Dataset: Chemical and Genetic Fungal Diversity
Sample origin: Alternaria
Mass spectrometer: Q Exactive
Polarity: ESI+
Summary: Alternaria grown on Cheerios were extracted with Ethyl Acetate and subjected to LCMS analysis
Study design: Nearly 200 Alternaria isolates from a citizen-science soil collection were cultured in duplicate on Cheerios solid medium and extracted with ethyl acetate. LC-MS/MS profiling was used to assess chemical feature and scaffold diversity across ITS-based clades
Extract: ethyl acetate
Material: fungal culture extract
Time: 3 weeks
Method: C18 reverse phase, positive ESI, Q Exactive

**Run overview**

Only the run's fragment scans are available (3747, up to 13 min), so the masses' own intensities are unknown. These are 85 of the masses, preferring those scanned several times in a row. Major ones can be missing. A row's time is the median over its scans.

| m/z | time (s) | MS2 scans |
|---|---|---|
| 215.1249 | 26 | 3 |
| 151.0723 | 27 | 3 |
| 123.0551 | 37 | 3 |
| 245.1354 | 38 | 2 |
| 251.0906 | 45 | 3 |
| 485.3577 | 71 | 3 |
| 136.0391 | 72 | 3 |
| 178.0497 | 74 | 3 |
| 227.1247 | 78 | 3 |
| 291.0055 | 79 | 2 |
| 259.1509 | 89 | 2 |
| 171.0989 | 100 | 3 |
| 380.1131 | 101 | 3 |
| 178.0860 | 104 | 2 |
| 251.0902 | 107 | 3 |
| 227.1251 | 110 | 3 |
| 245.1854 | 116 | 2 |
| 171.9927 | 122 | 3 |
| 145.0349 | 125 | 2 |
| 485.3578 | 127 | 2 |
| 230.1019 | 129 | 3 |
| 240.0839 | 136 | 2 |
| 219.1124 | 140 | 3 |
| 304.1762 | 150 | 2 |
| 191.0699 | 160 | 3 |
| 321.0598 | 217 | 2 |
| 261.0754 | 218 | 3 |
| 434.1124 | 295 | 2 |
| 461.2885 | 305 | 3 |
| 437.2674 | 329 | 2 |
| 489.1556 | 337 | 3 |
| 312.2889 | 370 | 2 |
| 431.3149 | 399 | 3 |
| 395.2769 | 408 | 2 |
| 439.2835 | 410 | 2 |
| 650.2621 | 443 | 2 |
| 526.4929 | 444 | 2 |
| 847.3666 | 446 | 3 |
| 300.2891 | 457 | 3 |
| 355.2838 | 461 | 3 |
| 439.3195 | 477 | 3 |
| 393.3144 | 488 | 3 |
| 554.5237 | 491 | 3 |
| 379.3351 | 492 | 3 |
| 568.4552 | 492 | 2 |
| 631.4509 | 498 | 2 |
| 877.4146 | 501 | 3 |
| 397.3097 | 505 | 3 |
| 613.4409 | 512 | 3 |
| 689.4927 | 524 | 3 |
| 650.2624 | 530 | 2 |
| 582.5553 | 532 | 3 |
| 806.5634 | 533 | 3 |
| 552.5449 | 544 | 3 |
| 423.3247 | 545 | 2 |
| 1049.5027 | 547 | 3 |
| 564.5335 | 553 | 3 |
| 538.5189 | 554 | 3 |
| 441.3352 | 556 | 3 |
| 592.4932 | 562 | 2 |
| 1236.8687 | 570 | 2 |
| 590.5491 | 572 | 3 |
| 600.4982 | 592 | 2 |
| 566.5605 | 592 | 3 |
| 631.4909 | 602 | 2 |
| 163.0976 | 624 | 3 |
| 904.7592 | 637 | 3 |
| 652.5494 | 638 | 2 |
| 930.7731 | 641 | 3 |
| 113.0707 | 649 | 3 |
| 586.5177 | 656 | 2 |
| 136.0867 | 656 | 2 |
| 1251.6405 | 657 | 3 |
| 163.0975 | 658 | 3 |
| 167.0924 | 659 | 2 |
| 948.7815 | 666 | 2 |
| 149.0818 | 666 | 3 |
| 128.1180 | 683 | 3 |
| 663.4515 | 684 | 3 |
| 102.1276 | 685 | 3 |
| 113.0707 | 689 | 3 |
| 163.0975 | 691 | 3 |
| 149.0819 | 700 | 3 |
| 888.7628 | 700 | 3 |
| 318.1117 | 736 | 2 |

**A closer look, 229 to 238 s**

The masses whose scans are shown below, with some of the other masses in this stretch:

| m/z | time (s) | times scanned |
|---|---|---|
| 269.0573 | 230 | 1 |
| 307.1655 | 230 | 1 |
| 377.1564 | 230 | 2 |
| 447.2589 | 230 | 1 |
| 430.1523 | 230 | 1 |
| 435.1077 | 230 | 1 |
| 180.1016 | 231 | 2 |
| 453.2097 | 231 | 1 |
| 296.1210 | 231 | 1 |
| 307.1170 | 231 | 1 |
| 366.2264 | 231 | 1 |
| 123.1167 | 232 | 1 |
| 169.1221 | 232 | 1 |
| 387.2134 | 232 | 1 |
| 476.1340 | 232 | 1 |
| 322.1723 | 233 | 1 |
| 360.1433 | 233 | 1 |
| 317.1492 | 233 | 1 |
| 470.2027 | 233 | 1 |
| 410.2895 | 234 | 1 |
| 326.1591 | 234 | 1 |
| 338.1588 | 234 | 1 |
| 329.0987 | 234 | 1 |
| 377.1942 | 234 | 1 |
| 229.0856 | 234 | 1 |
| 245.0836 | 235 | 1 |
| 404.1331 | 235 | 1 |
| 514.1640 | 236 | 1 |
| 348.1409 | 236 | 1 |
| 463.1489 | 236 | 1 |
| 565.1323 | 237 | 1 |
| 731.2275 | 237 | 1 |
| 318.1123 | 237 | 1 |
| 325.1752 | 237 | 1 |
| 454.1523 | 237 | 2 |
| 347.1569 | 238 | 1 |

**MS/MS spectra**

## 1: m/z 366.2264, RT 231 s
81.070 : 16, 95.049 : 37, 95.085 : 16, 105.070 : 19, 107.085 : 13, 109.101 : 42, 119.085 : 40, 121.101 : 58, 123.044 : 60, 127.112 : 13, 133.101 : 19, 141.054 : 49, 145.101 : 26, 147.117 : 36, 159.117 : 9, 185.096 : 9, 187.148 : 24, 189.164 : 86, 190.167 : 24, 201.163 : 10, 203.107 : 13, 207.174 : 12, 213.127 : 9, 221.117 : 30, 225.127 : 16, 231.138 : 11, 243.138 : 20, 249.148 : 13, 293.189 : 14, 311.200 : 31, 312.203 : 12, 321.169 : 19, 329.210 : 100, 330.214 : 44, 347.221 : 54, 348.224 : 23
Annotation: Ion C20H32NO5+, likely [M+NH4]+ of C20H28O5; structure open. (p = 0.73).
Peak formulas, by exact mass:
  81.070 = C6H9+
  95.049 = C6H7O+
  95.085 = C7H11+
  105.070 = C8H9+
  107.085 = C8H11+
  109.101 = C8H13+
  119.085 = C9H11+
  123.044 = C7H7O2+
  127.112 = C8H15O+
  133.101 = C10H13+
  141.054 = C7H9O3+
  145.101 = C11H13+
  147.117 = C11H15+
  159.117 = C12H15+
  185.096 = C13H13O+
  187.148 = C14H19+
  189.164 = C14H21+
  201.163 = C15H21+
  203.107 = C13H15O2+
  207.174 = C14H23O+
  221.117 = C13H17O3+
  231.138 = C15H19O2+
  249.148 = C15H21O3+
  321.169 = C18H25O5+

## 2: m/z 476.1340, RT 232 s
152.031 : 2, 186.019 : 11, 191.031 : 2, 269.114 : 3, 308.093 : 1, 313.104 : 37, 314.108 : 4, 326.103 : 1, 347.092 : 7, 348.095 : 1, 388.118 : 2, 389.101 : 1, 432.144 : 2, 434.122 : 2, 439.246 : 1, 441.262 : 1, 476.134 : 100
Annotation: Ion C21H27NNaO8S+, likely [M+Na]+ of C21H27NO8S; structure open. (p = 0.99). Likely class: Carboxylic acids and derivatives.
Candidates for C21H27NO8S [M+Na]+, with the chance of each:
  CC(=O)NC(CSC1CCCC(C)OC(=O)Cc2cc(O)cc(O)c2C(=O)C1)C(=O)O (in silico) 0.16
  not listed 0.84
Peak formulas, by exact mass:
  152.031 = C5H7NNaO3+
  186.019 = C5H9NNaO3S+
  191.031 = C8H8NaO4+
  269.114 = C15H18NaO3+
  313.104 = C16H18NaO5+
  347.092 = C16H20NaO5S+
  388.118 = C18H23NNaO5S+
  432.144 = C20H27NNaO6S+
  434.122 = C19H25NNaO7S+
  476.134 = C21H27NNaO8S+ precursor

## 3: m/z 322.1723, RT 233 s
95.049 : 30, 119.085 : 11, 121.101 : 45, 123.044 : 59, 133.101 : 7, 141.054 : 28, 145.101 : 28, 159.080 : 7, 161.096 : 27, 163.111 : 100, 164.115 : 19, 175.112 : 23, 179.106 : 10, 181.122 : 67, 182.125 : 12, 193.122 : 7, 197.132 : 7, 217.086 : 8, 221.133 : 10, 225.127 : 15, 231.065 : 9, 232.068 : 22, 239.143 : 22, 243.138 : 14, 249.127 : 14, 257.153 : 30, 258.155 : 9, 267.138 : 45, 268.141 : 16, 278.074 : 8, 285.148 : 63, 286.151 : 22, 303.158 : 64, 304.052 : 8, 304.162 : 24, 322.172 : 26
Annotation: Ion C18H25O5+, likely [M+H]+ of C18H24O5; structure open. What was isolated is the M+1 isotope of that ion. (p = 0.79)

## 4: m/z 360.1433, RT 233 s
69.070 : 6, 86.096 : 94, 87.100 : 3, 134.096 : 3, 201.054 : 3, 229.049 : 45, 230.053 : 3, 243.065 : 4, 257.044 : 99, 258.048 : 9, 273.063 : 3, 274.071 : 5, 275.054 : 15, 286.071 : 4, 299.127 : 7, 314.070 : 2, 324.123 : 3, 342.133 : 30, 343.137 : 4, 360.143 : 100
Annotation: The ion is C19H22NO6+. (p = 0.98).
Peak formulas, by exact mass:
  69.070 = C5H9+
  86.096 = C5H12N+
  229.049 = C13H9O4+
  243.065 = C14H11O4+
  257.044 = C14H9O5+
  274.071 = C14H12NO5+
  275.054 = C14H11O6+
  286.071 = C15H12NO5+
  299.127 = C18H19O4+
  342.133 = C19H20NO5+
  360.143 = C19H22NO6+ precursor

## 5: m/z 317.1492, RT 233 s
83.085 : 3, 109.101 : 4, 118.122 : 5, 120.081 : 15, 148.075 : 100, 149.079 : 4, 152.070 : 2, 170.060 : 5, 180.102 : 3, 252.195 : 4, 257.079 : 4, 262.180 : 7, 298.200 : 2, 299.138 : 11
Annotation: Best ion formula, uncertain: C17H21N2O4+. (p = 0.81).
Peak formulas, by exact mass:
  120.081 = C8H10N+
  148.075 = C9H10NO+
  170.060 = C11H8NO+
  257.079 = C15H13O4+
  299.138 = C17H19N2O3+

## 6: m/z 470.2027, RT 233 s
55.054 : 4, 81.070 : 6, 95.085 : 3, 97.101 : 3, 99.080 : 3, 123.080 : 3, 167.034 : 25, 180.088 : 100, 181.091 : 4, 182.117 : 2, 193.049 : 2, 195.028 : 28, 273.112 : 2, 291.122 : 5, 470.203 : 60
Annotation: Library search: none. Formula: undetermined. Fragments with one fitting formula: 81.070 C6H9+.

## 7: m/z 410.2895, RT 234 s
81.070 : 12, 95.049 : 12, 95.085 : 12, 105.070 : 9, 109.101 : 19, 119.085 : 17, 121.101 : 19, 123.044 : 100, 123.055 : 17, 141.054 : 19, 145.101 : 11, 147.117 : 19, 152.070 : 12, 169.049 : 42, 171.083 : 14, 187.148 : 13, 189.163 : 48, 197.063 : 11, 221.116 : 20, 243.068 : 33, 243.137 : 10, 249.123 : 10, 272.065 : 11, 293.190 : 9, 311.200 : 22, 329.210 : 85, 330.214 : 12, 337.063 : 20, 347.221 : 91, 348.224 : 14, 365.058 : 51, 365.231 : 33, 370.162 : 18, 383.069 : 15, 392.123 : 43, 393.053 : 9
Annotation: Ion C23H40NO5+, likely [M+NH4]+ of C23H36O5; structure open. (p = 0.96). Likely class: Prenol lipids.
Peak formulas, by exact mass:
  81.070 = C6H9+
  95.049 = C6H7O+
  95.085 = C7H11+
  105.070 = C8H9+
  109.101 = C8H13+
  119.085 = C9H11+
  123.044 = C7H7O2+
  141.054 = C7H9O3+
  145.101 = C11H13+
  147.117 = C11H15+
  152.070 = C8H10NO2+
  169.049 = C8H9O4+
  187.148 = C14H19+
  189.163 = C14H21+
  221.116 = C13H17O3+
  293.190 = C21H25O+
  311.200 = C21H27O2+
  329.210 = C21H29O3+
  347.221 = C21H31O4+
  365.231 = C21H33O5+

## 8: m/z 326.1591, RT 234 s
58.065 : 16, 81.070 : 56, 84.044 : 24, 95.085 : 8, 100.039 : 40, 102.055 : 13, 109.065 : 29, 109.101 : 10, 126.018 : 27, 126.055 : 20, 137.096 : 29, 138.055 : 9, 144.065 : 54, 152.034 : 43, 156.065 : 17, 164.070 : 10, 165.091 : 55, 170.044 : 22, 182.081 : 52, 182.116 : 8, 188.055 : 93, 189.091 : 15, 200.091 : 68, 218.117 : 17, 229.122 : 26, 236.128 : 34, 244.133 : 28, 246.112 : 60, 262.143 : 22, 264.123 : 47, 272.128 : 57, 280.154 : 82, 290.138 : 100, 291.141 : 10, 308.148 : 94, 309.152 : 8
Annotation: Ion C16H24NO6+, likely [M+H]+ of C16H23NO6; structure open. (p = 0.98).
Peak formulas, by exact mass:
  58.065 = C3H8N+
  81.070 = C6H9+
  84.044 = C4H6NO+
  95.085 = C7H11+
  100.039 = C4H6NO2+
  102.055 = C4H8NO2+
  109.065 = C7H9O+
  109.101 = C8H13+
  126.018 = C5H4NO3+
  126.055 = C6H8NO2+
  137.096 = C9H13O+
  138.055 = C7H8NO2+
  144.065 = C6H10NO3+
  152.034 = C7H6NO3+
  156.065 = C7H10NO3+
  164.070 = C9H10NO2+
  165.091 = C10H13O2+
  170.044 = C7H8NO4+
  182.081 = C9H12NO3+
  182.116 = C10H16NO2+
  188.055 = C7H10NO5+
  189.091 = C12H13O2+
  200.091 = C9H14NO4+
  218.117 = C13H16NO2+
  229.122 = C15H17O2+
  236.128 = C13H18NO3+
  244.133 = C15H18NO2+
  246.112 = C14H16NO3+
  262.143 = C15H20NO3+
  264.123 = C14H18NO4+
  272.128 = C16H18NO3+
  280.154 = C15H22NO4+
  290.138 = C16H20NO4+
  308.148 = C16H22NO5+

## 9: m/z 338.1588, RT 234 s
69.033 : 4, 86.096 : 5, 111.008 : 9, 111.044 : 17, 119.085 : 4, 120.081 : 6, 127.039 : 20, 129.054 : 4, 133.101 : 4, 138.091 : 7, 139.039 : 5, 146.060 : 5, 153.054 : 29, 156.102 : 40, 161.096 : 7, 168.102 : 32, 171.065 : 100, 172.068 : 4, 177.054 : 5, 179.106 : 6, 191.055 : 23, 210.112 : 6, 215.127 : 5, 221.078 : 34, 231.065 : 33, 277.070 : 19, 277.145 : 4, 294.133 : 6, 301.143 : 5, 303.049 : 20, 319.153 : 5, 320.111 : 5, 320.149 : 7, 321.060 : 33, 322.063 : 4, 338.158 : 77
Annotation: Ion C17H24NO6+, likely [M+H]+ of C17H23NO6; structure open. A better scan would help confirm this. (p = 0.72).
Peak formulas, by exact mass:
  69.033 = C4H5O+
  86.096 = C5H12N+
  111.008 = C5H3O3+
  111.044 = C6H7O2+
  119.085 = C9H11+
  120.081 = C8H10N+
  127.039 = C6H7O3+
  129.054 = C6H9O3+
  138.091 = C8H12NO+
  139.039 = C7H7O3+
  146.060 = C9H8NO+
  153.054 = C8H9O3+
  156.102 = C8H14NO2+
  161.096 = C11H13O+
  168.102 = C9H14NO2+
  171.065 = C8H11O4+
  177.054 = C10H9O3+
  179.106 = C11H15O2+
  191.055 = C7H11O6+
  210.112 = C11H16NO3+
  215.127 = C11H19O4+
  294.133 = C15H20NO5+
  320.149 = C17H22NO5+
  338.158 = C17H24NO6+ precursor

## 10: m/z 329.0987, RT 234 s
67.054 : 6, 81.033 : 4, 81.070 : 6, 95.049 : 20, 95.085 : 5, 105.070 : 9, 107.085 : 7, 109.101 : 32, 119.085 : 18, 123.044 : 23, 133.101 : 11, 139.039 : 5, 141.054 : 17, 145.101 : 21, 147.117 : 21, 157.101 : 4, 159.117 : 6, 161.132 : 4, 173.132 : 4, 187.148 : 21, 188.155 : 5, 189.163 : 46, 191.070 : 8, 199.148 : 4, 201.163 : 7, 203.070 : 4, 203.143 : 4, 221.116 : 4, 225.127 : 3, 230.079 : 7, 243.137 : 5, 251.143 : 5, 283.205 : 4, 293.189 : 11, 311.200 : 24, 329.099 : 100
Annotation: Ion C16H18NaO6+, likely [M+Na]+ of C16H18O6; structure open. A better scan would help confirm this. (p = 0.88).
Peak formulas, by exact mass:
  67.054 = C5H7+
  81.033 = C5H5O+
  81.070 = C6H9+
  95.049 = C6H7O+
  95.085 = C7H11+
  105.070 = C8H9+
  107.085 = C8H11+
  109.101 = C8H13+
  119.085 = C9H11+
  123.044 = C7H7O2+
  133.101 = C10H13+
  139.039 = C7H7O3+
  141.054 = C7H9O3+
  145.101 = C11H13+
  147.117 = C11H15+
  157.101 = C12H13+
  159.117 = C12H15+
  161.132 = C12H17+
  173.132 = C13H17+
  191.070 = C11H11O3+
  203.070 = C12H11O3+
  221.116 = C13H17O3+
  230.079 = C10H14O6+•
  329.099 = C16H18NaO6+ precursor

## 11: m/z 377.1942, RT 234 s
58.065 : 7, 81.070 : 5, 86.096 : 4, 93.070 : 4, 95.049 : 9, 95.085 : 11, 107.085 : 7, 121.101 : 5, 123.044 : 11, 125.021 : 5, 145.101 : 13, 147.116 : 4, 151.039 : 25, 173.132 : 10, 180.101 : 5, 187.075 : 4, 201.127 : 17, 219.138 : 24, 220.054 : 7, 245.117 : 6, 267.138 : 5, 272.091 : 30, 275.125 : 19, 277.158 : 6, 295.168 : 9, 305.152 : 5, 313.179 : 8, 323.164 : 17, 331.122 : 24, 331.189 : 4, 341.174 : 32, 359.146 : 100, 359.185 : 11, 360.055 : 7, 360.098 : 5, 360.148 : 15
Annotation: Ion C21H29O6+, likely [M+H]+ of C21H28O6; structure open.

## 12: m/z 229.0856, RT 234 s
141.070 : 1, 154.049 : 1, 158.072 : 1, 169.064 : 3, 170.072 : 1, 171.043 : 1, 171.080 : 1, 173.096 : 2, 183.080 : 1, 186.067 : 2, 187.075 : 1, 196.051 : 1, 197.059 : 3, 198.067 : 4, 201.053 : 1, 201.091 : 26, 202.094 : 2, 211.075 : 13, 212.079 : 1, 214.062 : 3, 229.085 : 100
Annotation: The ion is C14H13O3+. (p = 1.00).
Peak formulas, by exact mass:
  141.070 = C11H9+
  169.064 = C12H9O+
  173.096 = C12H13O+
  183.080 = C13H11O+
  187.075 = C12H11O2+
  197.059 = C13H9O2+
  198.067 = C13H10O2+•
  201.091 = C13H13O2+
  211.075 = C14H11O2+
  214.062 = C13H10O3+•
  229.085 = C14H13O3+ precursor

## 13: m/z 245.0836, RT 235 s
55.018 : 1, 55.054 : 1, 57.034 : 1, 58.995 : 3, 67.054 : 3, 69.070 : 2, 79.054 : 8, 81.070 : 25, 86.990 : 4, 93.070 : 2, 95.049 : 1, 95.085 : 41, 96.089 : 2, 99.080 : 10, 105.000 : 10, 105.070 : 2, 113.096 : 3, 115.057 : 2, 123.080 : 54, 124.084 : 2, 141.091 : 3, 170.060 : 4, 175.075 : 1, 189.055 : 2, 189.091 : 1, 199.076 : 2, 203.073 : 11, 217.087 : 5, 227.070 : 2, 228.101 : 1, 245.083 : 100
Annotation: Best ion formula, uncertain: C11H17O4S+. (p = 0.83).
Candidates for C11H16O4S [M+H]+, with the chance of each:
  5-(1-methylsulfonylcyclobutyl)cyclohexane-1,3-dione, CS(=O)(=O)C1(C2CC(=O)CC(=O)C2)CCC1 0.10
  5-(1-ethylsulfonylcyclopropyl)cyclohexane-1,3-dione, CCS(=O)(=O)C1(C2CC(=O)CC(=O)C2)CC1 0.08
  CC(=O)CC1COC2C(SC(C)=O)COC12 0.03
  not listed 0.79
Peak formulas, by exact mass:
  58.995 = C2H3S+
  67.054 = C5H7+
  79.054 = C6H7+
  81.070 = C6H9+
  86.990 = C3H3OS+
  95.085 = C7H11+
  99.080 = C6H11O+
  105.000 = C3H5O2S+
  113.096 = C7H13O+
  123.080 = C8H11O+
  141.091 = C8H13O2+
  203.073 = C9H15O3S+
  245.083 = C11H17O4S+ precursor

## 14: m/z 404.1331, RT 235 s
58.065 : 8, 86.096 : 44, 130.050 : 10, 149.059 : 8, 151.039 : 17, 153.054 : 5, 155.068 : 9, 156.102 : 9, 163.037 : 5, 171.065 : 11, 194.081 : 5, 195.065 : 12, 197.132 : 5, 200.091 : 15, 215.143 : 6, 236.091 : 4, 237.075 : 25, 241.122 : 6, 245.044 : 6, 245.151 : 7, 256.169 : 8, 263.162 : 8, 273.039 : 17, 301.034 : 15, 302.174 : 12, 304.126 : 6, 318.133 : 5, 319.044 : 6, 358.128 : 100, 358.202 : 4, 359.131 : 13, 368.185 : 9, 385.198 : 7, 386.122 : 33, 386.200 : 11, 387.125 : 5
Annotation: Ion C20H22NO8+, likely [M+H]+ of C20H21NO8; structure open. (p = 0.86).
Peak formulas, by exact mass:
  58.065 = C3H8N+
  86.096 = C5H12N+
  130.050 = C5H8NO3+
  149.059 = C9H9O2+
  151.039 = C8H7O3+
  153.054 = C8H9O3+
  156.102 = C8H14NO2+
  171.065 = C8H11O4+
  194.081 = C10H12NO3+
  195.065 = C10H11O4+
  197.132 = C15H17+
  200.091 = C9H14NO4+
  215.143 = C15H19O+
  236.091 = C12H14NO4+
  237.075 = C12H13O5+
  241.122 = C16H17O2+
  245.044 = C13H9O5+
  273.039 = C14H9O6+
  301.034 = C15H9O7+
  318.133 = C17H20NO5+
  319.044 = C15H11O8+
  358.128 = C19H20NO6+
  386.122 = C20H20NO7+

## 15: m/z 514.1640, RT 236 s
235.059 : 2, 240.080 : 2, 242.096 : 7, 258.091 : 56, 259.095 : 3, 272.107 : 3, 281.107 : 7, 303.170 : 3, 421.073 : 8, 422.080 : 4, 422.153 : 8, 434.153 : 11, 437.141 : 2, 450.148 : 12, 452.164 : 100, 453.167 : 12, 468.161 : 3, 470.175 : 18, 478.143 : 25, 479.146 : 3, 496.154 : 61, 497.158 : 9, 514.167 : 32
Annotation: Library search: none. Ranked ion formulas (unconfirmed): C25H28N3O7S+ 0.09. Mass differences fit H2O to 496.154, 2 H2O to 478.143, CO2 to 470.175, CH2O2 + H2O to 450.148.

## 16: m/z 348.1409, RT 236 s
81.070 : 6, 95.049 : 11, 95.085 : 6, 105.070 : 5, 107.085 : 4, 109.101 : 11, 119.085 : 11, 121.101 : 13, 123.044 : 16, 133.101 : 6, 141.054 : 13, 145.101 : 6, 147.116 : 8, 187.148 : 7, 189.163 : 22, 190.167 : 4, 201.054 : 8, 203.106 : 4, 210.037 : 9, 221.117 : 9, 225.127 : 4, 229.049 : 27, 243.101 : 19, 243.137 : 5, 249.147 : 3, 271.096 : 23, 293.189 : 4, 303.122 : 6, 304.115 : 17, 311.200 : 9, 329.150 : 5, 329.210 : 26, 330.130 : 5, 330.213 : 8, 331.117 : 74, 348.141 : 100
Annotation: Elutes with scan 8, and together they fit one molecule, C16H23NO6, as [M+H]+ there and [M+Na]+ here. The ion is then C16H23NNaO6+.
Peak formulas, by exact mass:
  81.070 = C6H9+
  95.049 = C6H7O+
  95.085 = C7H11+
  105.070 = C8H9+
  107.085 = C8H11+
  109.101 = C8H13+
  119.085 = C9H11+
  123.044 = C7H7O2+
  133.101 = C10H13+
  141.054 = C7H9O3+
  145.101 = C11H13+
  147.116 = C11H15+
  187.148 = C14H19+
  189.163 = C14H21+
  203.106 = C13H15O2+
  210.037 = C7H9NNaO5+
  221.117 = C13H17O3+
  229.049 = C13H9O4+
  243.101 = C15H15O3+
  249.147 = C15H21O3+
  271.096 = C16H15O4+
  304.115 = C14H19NNaO5+
  330.130 = C16H21NNaO5+
  348.141 = C16H23NNaO6+ precursor

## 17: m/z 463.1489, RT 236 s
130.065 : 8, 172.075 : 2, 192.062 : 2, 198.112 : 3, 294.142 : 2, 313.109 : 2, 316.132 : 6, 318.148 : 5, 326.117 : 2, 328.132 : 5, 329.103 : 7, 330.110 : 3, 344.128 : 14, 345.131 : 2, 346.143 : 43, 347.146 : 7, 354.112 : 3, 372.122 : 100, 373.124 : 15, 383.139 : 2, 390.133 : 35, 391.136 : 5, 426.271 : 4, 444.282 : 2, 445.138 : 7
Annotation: Ion C25H23N2O7+, likely [M+H]+ of C25H22N2O7; structure open. (p = 0.76).
Peak formulas, by exact mass:
  130.065 = C9H8N+
  316.132 = C21H18NO2+
  318.148 = C21H20NO2+
  328.132 = C22H18NO2+
  344.128 = C22H18NO3+
  346.143 = C22H20NO3+
  372.122 = C23H18NO4+
  390.133 = C23H20NO5+
  445.138 = C25H21N2O6+

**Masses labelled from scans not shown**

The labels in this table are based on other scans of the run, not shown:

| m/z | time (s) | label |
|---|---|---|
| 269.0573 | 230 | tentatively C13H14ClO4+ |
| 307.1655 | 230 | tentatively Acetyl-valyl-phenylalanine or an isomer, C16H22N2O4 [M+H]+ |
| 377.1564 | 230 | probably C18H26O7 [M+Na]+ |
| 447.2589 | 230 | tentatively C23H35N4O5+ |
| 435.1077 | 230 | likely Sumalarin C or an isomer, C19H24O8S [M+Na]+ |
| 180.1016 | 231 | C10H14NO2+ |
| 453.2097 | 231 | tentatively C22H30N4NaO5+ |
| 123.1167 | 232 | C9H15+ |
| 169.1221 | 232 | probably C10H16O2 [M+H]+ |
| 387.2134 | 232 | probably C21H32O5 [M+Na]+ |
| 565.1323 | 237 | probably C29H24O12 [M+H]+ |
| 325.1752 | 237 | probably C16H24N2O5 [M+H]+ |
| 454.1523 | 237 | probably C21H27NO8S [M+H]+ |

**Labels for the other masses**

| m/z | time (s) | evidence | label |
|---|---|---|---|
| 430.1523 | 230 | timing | probably [M+NH4]+ of the molecule that gives 435.1077 (likely Sumalarin C or an isomer) |
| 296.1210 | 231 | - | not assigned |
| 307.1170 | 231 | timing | probably [M+H]+ of the molecule that gives 329.0987 (C16H18O6) |
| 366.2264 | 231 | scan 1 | probably C20H28O5 [M+NH4]+ |
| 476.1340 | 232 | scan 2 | probably C21H27NO8S [M+Na]+ |
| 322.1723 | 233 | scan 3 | perhaps an isotope peak of C18H25O5+ |
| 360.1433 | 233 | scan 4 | C19H22NO6+ |
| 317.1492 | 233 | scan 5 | tentatively C17H21N2O4+ |
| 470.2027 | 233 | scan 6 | not assigned |
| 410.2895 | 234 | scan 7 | probably C23H36O5 [M+NH4]+ |
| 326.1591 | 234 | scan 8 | probably C16H23NO6 [M+H]+ |
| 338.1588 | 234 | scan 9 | probably C17H23NO6 [M+H]+ |
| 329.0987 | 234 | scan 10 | probably C16H18O6 [M+Na]+ |
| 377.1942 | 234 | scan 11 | probably C21H28O6 [M+H]+ |
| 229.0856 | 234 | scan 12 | C14H13O3+ |
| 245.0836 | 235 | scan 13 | tentatively C11H17O4S+ |
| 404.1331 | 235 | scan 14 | probably C20H21NO8 [M+H]+ |
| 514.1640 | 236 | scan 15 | not assigned |
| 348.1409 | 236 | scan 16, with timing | probably [M+Na]+ of the molecule that gives 326.1591 (C16H23NO6) |
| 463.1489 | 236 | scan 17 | probably C25H22N2O7 [M+H]+ |
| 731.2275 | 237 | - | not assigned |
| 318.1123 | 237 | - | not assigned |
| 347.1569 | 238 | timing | probably [M+Na]+ of the molecule that gives 325.1752 (C16H24N2O5) |

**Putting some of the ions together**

- At 230 s, 2 masses probably come from one molecule, likely Sumalarin C or an isomer (C19H24O8S): 435.1077 [M+Na]+ and 430.1523 [M+NH4]+.
- At 234 s, 2 masses probably come from one molecule, C16H23NO6: 326.1591 [M+H]+ and 348.1409 [M+Na]+.
- At 234 s, 2 masses probably come from one molecule, C16H18O6: 329.0987 [M+Na]+ and 307.1170 [M+H]+.
- At 237 s, 2 masses probably come from one molecule, C16H24N2O5: 325.1752 [M+H]+ and 347.1569 [M+Na]+.